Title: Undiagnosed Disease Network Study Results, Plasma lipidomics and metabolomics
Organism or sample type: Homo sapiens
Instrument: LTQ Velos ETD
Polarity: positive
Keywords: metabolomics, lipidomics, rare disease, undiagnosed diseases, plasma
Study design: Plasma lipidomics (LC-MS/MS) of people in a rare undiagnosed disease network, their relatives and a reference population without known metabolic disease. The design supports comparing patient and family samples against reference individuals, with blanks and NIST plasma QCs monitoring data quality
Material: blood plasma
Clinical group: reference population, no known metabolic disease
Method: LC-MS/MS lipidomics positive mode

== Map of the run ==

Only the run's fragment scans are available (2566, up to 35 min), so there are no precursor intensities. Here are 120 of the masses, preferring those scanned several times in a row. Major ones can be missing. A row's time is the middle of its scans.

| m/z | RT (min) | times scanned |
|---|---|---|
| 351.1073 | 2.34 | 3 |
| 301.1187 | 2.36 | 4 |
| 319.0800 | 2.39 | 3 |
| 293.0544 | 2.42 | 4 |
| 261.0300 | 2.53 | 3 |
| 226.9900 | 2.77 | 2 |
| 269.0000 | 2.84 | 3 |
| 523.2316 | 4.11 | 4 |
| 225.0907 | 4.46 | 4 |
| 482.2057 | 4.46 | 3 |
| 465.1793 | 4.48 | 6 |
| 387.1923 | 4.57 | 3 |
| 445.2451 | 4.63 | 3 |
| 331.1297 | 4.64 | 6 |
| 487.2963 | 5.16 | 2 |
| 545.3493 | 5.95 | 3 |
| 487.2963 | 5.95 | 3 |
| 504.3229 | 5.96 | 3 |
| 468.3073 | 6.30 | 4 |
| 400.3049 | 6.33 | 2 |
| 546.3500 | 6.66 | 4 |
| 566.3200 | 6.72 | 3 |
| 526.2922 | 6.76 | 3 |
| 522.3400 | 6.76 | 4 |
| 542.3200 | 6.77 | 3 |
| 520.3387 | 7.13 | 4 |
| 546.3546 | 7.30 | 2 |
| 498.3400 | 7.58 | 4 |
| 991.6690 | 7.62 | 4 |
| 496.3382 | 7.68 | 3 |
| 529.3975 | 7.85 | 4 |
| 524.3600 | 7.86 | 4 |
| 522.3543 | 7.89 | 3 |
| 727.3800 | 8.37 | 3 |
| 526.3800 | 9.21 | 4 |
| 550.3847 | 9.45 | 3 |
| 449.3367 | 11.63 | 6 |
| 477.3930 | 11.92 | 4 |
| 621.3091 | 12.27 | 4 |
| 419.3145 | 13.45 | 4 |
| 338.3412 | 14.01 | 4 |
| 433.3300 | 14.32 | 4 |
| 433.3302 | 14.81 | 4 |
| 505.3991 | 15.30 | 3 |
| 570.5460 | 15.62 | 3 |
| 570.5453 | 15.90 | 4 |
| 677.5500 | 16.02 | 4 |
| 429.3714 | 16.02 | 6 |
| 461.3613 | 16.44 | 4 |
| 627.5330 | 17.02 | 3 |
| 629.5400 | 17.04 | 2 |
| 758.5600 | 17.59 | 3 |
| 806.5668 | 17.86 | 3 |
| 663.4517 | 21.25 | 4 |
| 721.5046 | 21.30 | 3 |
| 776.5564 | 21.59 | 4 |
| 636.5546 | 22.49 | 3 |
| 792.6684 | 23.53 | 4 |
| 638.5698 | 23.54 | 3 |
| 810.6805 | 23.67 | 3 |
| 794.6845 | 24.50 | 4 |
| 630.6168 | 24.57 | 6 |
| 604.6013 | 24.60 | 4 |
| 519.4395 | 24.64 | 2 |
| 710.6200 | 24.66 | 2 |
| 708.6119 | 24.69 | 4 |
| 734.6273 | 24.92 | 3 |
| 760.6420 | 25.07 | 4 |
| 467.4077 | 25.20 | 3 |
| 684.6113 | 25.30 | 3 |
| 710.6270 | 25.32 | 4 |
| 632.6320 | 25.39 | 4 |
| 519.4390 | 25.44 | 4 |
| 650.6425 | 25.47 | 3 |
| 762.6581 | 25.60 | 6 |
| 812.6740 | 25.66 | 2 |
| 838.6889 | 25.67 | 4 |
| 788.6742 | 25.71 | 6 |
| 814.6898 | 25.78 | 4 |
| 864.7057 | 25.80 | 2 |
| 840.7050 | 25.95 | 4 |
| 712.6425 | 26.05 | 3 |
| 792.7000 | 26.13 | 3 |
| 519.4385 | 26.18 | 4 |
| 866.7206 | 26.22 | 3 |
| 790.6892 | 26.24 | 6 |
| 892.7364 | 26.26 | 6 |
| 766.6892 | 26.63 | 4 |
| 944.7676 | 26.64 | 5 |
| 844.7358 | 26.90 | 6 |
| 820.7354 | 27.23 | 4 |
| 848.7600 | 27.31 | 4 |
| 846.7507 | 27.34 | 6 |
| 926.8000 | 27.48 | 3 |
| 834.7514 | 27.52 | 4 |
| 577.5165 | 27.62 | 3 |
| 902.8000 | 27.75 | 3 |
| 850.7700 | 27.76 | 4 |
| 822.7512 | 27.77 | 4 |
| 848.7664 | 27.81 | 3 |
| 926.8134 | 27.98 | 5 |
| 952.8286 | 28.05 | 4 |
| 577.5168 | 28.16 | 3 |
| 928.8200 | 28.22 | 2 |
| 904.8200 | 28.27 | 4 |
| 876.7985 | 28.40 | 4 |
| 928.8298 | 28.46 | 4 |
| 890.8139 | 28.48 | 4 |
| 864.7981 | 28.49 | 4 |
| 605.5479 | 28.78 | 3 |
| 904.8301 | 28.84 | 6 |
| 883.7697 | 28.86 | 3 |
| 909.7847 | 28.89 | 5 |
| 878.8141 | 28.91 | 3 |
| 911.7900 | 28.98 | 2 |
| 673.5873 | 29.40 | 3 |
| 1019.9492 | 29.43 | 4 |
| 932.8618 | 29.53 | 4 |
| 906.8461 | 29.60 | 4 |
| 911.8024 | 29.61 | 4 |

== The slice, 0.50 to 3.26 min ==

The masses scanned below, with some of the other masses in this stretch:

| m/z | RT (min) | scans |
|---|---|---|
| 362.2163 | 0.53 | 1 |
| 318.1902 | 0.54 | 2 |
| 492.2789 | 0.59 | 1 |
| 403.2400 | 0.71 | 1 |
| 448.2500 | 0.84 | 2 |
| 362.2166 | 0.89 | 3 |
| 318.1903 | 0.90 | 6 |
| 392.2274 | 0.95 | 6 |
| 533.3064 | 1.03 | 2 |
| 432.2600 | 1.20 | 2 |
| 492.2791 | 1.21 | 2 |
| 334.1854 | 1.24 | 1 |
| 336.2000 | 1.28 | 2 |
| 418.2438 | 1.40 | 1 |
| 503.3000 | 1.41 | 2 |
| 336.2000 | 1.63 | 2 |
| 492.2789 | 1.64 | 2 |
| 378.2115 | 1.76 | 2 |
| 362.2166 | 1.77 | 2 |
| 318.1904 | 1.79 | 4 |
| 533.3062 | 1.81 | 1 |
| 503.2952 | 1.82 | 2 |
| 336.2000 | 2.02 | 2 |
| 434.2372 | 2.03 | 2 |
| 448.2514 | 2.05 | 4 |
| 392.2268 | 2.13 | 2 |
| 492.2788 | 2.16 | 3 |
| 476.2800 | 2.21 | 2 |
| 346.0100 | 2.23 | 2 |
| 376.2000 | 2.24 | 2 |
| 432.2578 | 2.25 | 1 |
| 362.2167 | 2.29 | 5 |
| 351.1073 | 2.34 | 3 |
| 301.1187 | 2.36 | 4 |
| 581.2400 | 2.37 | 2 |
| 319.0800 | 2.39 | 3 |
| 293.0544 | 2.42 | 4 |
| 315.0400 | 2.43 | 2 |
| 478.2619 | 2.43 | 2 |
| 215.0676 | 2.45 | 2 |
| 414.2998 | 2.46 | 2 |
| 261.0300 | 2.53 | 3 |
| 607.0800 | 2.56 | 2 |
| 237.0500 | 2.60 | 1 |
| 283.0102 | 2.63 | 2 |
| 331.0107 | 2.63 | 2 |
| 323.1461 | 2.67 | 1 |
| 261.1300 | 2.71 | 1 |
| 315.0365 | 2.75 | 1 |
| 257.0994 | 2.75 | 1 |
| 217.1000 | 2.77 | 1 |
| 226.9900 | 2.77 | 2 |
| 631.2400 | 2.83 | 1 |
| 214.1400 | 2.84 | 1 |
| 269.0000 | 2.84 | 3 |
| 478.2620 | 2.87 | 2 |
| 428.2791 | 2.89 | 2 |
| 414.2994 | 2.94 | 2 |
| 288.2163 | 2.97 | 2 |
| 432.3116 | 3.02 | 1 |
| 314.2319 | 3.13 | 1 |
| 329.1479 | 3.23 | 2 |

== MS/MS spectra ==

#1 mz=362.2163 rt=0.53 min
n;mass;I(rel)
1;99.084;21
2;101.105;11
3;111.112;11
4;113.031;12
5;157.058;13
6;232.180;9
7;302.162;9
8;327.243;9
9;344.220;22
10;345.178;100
The ion is C17H32NO7+. A better scan would help confirm this.

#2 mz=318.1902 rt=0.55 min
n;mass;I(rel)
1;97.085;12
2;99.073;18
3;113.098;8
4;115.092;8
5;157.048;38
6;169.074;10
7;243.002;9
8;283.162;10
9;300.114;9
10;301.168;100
The ion is C15H28NO6+. A better scan would help confirm this.

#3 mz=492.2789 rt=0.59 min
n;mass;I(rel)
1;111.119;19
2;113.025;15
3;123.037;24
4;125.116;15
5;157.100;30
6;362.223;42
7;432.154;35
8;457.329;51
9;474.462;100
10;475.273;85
The ion is C23H42NO10+. A better scan would help confirm this. Much of the strong signal is not assigned to this ion.

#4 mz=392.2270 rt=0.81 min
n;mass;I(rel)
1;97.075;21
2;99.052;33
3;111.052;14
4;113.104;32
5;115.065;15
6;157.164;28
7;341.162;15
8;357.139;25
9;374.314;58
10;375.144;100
By mass alone: 97.075 C5H9N2+. Formula: undetermined. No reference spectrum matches.

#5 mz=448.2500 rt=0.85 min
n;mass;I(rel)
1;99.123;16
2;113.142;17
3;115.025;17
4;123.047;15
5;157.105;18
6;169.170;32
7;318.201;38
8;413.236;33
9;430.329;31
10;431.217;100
By mass alone: 169.170 C10H21N2+. Formula: undetermined. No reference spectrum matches.

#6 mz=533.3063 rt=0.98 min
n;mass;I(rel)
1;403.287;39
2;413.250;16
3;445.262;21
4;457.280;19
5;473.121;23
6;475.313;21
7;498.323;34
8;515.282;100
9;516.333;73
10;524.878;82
Tentative composition C28H46NaO8+. A better scan would help confirm this.

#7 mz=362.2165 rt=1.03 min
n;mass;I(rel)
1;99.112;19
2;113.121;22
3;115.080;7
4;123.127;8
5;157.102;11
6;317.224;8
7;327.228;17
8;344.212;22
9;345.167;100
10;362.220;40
The ion is C17H32NO7+. A better scan would help confirm this. Much of the strong signal is not assigned to this ion.

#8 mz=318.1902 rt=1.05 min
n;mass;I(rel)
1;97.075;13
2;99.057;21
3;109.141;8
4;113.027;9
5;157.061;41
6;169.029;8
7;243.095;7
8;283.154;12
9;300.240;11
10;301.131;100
Tentative composition C15H28NO6+. A better scan would help confirm this. Much of the strong signal is not assigned to this ion.

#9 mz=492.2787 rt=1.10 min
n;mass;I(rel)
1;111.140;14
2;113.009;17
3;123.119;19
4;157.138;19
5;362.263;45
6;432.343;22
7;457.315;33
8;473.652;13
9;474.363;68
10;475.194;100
The ion is C23H42NO10+. A better scan would help confirm this. Much of the strong signal is not assigned to this ion.

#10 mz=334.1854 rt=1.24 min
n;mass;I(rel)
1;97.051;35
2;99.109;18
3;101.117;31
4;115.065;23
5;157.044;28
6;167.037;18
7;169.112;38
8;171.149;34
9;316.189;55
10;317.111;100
By mass alone: 171.149 C9H19N2O+, 97.051 C3H5N4+. Formula: undetermined. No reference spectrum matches.

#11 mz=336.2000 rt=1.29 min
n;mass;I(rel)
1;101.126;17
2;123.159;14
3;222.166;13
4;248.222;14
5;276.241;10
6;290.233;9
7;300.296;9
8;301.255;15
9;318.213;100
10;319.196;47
Tentative composition C15H30NO7+. Another ion of the same compound would help confirm this.

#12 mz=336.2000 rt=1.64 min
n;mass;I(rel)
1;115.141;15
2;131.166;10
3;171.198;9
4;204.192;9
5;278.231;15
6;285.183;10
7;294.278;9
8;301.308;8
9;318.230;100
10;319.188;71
Tentative composition C15H30NO7+. Another ion of the same compound would help confirm this. Much of the strong signal is not assigned to this ion.

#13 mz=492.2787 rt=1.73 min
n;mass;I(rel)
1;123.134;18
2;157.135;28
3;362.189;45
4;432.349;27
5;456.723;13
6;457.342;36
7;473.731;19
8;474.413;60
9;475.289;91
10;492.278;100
The ion is C23H42NO10+. A better scan would help confirm this. Much of the strong signal is not assigned to this ion.

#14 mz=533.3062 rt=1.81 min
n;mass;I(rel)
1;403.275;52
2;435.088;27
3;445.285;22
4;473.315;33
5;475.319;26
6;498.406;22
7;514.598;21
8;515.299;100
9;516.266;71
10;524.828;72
Tentative composition C28H46NaO8+.

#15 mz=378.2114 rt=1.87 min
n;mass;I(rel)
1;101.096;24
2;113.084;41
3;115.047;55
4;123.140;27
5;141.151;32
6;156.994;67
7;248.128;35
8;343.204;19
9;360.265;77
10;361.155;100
By mass alone: 101.096 C6H13O+. Formula: undetermined. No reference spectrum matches.

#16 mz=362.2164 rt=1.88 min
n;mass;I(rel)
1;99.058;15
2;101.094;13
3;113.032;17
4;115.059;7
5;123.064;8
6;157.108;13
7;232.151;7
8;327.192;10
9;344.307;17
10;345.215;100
The ion is C17H32NO7+. A better scan would help confirm this. Confidence 0.95.

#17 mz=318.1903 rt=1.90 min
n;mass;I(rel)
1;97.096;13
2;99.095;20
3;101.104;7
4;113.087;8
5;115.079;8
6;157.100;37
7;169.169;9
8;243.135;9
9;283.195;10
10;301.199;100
The ion is C15H28NO6+. A better scan would help confirm this. Much of the strong signal is not assigned to this ion.

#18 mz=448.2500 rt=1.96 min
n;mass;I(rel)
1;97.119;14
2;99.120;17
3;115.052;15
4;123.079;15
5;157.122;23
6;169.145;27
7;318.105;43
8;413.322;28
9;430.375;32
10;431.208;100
By mass alone: 157.122 C9H17O2+. Formula: undetermined. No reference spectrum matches.

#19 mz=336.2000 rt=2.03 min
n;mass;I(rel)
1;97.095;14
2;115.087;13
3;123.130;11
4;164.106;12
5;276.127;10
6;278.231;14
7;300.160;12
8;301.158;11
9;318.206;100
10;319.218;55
Formula: undetermined. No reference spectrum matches.

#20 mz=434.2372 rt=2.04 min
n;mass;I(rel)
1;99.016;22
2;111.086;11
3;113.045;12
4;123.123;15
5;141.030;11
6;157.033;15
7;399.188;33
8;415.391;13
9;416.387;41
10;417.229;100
Tentative composition C20H36NO9+. A better scan would help confirm this.

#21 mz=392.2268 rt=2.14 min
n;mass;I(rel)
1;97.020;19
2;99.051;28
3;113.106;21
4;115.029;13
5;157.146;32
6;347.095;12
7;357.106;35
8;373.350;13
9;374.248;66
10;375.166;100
Tentative composition C18H34NO8+. A better scan would help confirm this. Much of the strong signal is not assigned to this ion.

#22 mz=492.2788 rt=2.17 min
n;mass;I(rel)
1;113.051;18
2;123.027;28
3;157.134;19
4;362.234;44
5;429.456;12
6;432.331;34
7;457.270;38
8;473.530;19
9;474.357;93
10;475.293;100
The ion is C23H42NO10+. A better scan would help confirm this.

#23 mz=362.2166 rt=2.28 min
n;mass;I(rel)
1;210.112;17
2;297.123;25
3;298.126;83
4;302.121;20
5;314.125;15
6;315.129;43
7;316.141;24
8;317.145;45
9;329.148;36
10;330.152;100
The ion is C17H32NO7+. A better scan would help confirm this. Much of the strong signal is not assigned to this ion.

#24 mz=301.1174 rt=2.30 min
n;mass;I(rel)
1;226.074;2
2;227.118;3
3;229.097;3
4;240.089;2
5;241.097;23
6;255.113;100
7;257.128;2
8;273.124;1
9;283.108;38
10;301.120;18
Ion C16H17N2O4+, likely [M+H]+ of C16H16N2O4; structure open. Confidence 0.86.
Annotated peaks:
  241.097 C14H13N2O2+
  255.113 C15H15N2O2+
  283.108 C16H15N2O3+
  301.120 precursor
Possible structures for C16H16N2O4 [M+H]+ (probability):
  C=CC1=C(C)C(=CC2=C(C)C(=CCC(=O)O)C(=O)N2)NC1=O (in silico), p=0.05
  C=CC1=C(C)C(=O)NC1=CC1=C(C)C(=CCC(=O)O)C(=O)N1 (in silico), p=0.05
  not listed, p=0.90

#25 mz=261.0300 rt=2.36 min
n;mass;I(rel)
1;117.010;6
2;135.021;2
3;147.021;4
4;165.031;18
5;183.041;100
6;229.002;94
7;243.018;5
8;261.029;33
Reads as metal adduct ion. Confidence 0.72.

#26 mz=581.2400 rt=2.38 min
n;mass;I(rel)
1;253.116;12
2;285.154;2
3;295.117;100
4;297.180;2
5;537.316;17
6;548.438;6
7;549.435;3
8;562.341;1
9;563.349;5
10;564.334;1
Tentative composition C33H33N4O6+. A better scan would help confirm this. Confidence 0.72.
Annotated peaks:
  295.117 C15H19O6+

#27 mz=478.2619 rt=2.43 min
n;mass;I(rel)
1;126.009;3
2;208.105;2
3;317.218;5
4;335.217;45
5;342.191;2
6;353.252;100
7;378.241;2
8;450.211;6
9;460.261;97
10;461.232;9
The ion is C26H40NO5S+. A better scan would help confirm this. Much of the strong signal is not assigned to this ion.

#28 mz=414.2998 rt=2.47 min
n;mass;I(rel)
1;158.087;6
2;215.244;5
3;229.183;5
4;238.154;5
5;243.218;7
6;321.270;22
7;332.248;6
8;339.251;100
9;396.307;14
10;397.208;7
The ion is C26H40NO3+. A better scan would help confirm this. Much of the strong signal is not assigned to this ion.

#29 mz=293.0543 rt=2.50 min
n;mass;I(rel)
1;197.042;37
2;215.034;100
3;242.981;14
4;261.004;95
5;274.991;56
Reads as inorganic or metal-containing ion. A better scan would help confirm this. Confidence 0.78.

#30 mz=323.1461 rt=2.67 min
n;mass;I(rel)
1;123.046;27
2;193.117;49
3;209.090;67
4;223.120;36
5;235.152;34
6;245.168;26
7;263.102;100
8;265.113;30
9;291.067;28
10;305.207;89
Tentative composition C15H24NaO6+. A better scan would help confirm this.

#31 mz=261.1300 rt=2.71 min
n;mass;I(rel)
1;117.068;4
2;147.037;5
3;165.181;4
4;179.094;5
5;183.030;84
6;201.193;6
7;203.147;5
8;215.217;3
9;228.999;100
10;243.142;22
The ion is C10H22NaO6+. Another ion of the same compound would help confirm this.

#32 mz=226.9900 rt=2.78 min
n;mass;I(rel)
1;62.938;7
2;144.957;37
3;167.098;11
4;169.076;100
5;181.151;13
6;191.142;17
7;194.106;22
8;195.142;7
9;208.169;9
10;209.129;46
Reads as inorganic or metal-containing ion. A better scan would help confirm this. Confidence 0.75.

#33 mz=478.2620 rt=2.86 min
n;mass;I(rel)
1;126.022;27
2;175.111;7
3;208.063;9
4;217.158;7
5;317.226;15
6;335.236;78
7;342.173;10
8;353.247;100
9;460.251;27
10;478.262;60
Ion C26H40NO5S+, likely [M+H]+ of C26H39NO5S; structure open. Confidence 0.88. Likely class: Steroids and steroid derivatives.
Annotated peaks:
  126.022 C2H8NO3S+
  175.111 C12H15O+
  208.063 C7H14NO4S+
  217.158 C15H21O+
  317.226 C24H29+
  335.236 C24H31O+
  342.173 C17H28NO4S+
  353.247 C24H33O2+
  460.251 C26H38NO4S+
  478.262 precursor
Possible structures (probability):
  CC(CCC(=O)NCCS(=O)(=O)O)C1CCC2C3C=CC4=CC(=O)CCC4(C)C3CCC12C as [M+H]+ (in silico), p=0.17
  CC(CCC(=O)NCCS(=O)(=O)O)C1CCC2C3C(O)CC4=CC(=O)CCC4(C)C3CCC12C as [M+H-H2O]+, p=0.06
  not listed, p=0.77

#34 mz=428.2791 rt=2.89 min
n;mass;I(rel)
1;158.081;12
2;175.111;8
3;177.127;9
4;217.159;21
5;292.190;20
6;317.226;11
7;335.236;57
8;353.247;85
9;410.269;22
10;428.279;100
The ion is C26H38NO4+. Confidence 0.99. Likely class: Steroids and steroid derivatives.
Annotated peaks:
  158.081 C7H12NO3+
  175.111 C12H15O+
  177.127 C12H17O+
  217.159 C15H21O+
  292.190 C17H26NO3+
  317.226 C24H29+
  335.236 C24H31O+
  353.247 C24H33O2+
  410.269 C26H36NO3+
  428.279 precursor

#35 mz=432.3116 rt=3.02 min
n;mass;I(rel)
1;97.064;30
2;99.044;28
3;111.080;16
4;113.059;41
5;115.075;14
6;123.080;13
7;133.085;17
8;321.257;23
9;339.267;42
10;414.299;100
By mass alone: 133.085 C6H13O3+, 123.080 C8H11O+, 115.075 C6H11O2+, 113.059 C6H9O2+, 111.080 C7H11O+, 99.044 C5H7O2+, 97.064 C6H9O+. Possible markers: 133.085 (polyethylene glycol unit). Formula: undetermined. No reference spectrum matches.

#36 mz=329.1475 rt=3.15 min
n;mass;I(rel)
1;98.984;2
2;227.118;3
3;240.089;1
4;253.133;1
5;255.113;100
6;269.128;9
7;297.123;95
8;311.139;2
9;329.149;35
Ion C18H21N2O4+, likely [M+H]+ of C18H20N2O4; structure open. Confidence 0.94.
Annotated peaks:
  255.113 C15H15N2O2+
  269.128 C16H17N2O2+
  297.123 C17H17N2O3+
  329.149 precursor
Possible structures for C18H20N2O4 [M+H]+ (probability):
  C=CC1=C(C)C(=O)NC1=Cc1[nH]c(C=O)c(CCC(=O)OC)c1C, p=0.07
  CCC1=C2CCc3c([nH]c(C=O)c3CCC(=O)OC)C=C2NC1=O, p=0.07
  C=CC1=C(C)C(=Cc2[nH]c(C=O)c(CCC(=O)OC)c2C)NC1=O, p=0.07
  not listed, p=0.79

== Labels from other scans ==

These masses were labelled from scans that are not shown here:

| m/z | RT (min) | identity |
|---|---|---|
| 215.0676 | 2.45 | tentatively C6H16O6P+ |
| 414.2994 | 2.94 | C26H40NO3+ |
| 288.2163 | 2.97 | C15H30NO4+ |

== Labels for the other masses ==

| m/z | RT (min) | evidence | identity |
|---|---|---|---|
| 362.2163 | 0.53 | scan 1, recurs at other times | probably C17H32NO7+ (perhaps background, or a peak's tail) |
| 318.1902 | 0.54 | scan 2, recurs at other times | probably C15H28NO6+ (perhaps background, or a peak's tail) |
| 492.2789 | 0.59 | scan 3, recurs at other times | probably C23H42NO10+ (the spectrum may be mixed) (perhaps background, or a peak's tail) |
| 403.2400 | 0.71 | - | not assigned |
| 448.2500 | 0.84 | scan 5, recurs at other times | not assigned (perhaps background, or a peak's tail) |
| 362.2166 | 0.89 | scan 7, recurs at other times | probably C17H32NO7+ (the spectrum may be mixed) (perhaps background, or a peak's tail) |
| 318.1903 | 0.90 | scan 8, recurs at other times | tentatively C15H28NO6+ (the spectrum may be mixed) (perhaps background, or a peak's tail) |
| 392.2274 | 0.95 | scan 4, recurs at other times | not assigned (perhaps background, or a peak's tail) |
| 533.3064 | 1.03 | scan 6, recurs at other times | tentatively C28H46NaO8+ (perhaps background, or a peak's tail) |
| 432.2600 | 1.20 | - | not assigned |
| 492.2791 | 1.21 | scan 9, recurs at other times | probably C23H42NO10+ (the spectrum may be mixed) (perhaps background, or a peak's tail) |
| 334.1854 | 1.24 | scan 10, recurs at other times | not assigned (perhaps background, or a peak's tail) |
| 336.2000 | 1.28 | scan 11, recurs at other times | tentatively C15H30NO7+ (perhaps background, or a peak's tail) |
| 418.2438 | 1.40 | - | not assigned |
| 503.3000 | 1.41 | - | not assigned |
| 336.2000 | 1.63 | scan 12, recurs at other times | tentatively C15H30NO7+ (the spectrum may be mixed) (perhaps background, or a peak's tail) |
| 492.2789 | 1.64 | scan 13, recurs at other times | probably C23H42NO10+ (the spectrum may be mixed) (perhaps background, or a peak's tail) |
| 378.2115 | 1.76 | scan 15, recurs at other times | not assigned (perhaps background, or a peak's tail) |
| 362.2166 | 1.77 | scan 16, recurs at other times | probably C17H32NO7+ (perhaps background, or a peak's tail) |
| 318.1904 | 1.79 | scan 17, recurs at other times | probably C15H28NO6+ (the spectrum may be mixed) (perhaps background, or a peak's tail) |
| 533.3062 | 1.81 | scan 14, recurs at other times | tentatively C28H46NaO8+ (perhaps background, or a peak's tail) |
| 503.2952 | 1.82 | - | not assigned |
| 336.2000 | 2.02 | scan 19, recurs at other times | not assigned (perhaps background, or a peak's tail) |
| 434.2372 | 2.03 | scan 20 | tentatively C20H36NO9+ |
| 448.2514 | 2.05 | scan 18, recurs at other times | not assigned (perhaps background, or a peak's tail) |
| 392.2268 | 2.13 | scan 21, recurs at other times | tentatively C18H34NO8+ (the spectrum may be mixed) (perhaps background, or a peak's tail) |
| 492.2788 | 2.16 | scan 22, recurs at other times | probably C23H42NO10+ (perhaps background, or a peak's tail) |
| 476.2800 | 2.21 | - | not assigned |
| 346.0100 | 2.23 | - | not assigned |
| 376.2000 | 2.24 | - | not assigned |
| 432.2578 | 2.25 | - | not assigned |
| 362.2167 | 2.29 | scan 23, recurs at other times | probably C17H32NO7+ (the spectrum may be mixed) (perhaps background, or a peak's tail) |
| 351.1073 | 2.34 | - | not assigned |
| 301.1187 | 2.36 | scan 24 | probably C16H16N2O4 [M+H]+ |
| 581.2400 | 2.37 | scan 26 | tentatively C33H33N4O6+ |
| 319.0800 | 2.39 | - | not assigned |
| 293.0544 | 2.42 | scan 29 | probably an inorganic or metal-containing ion |
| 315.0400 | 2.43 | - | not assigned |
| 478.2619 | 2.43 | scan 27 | probably C26H40NO5S+ (the spectrum may be mixed) |
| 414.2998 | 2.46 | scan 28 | probably C26H40NO3+ (the spectrum may be mixed) |
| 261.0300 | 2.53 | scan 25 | probably a metal adduct ion |
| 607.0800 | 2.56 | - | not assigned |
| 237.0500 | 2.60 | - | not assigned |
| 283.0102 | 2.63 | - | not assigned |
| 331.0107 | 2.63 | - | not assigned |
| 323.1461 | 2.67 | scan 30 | tentatively C15H24NaO6+ |
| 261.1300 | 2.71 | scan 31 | probably C10H22NaO6+ |
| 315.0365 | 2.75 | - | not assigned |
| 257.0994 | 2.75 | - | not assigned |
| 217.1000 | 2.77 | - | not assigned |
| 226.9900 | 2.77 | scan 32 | probably an inorganic or metal-containing ion |
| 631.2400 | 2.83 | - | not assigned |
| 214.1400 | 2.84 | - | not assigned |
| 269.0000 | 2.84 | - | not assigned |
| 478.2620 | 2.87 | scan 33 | probably C26H39NO5S [M+H]+ |
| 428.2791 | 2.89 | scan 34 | C26H38NO4+ |
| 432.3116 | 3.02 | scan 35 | not assigned |
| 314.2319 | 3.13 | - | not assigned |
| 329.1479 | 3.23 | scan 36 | probably C18H20N2O4 [M+H]+ |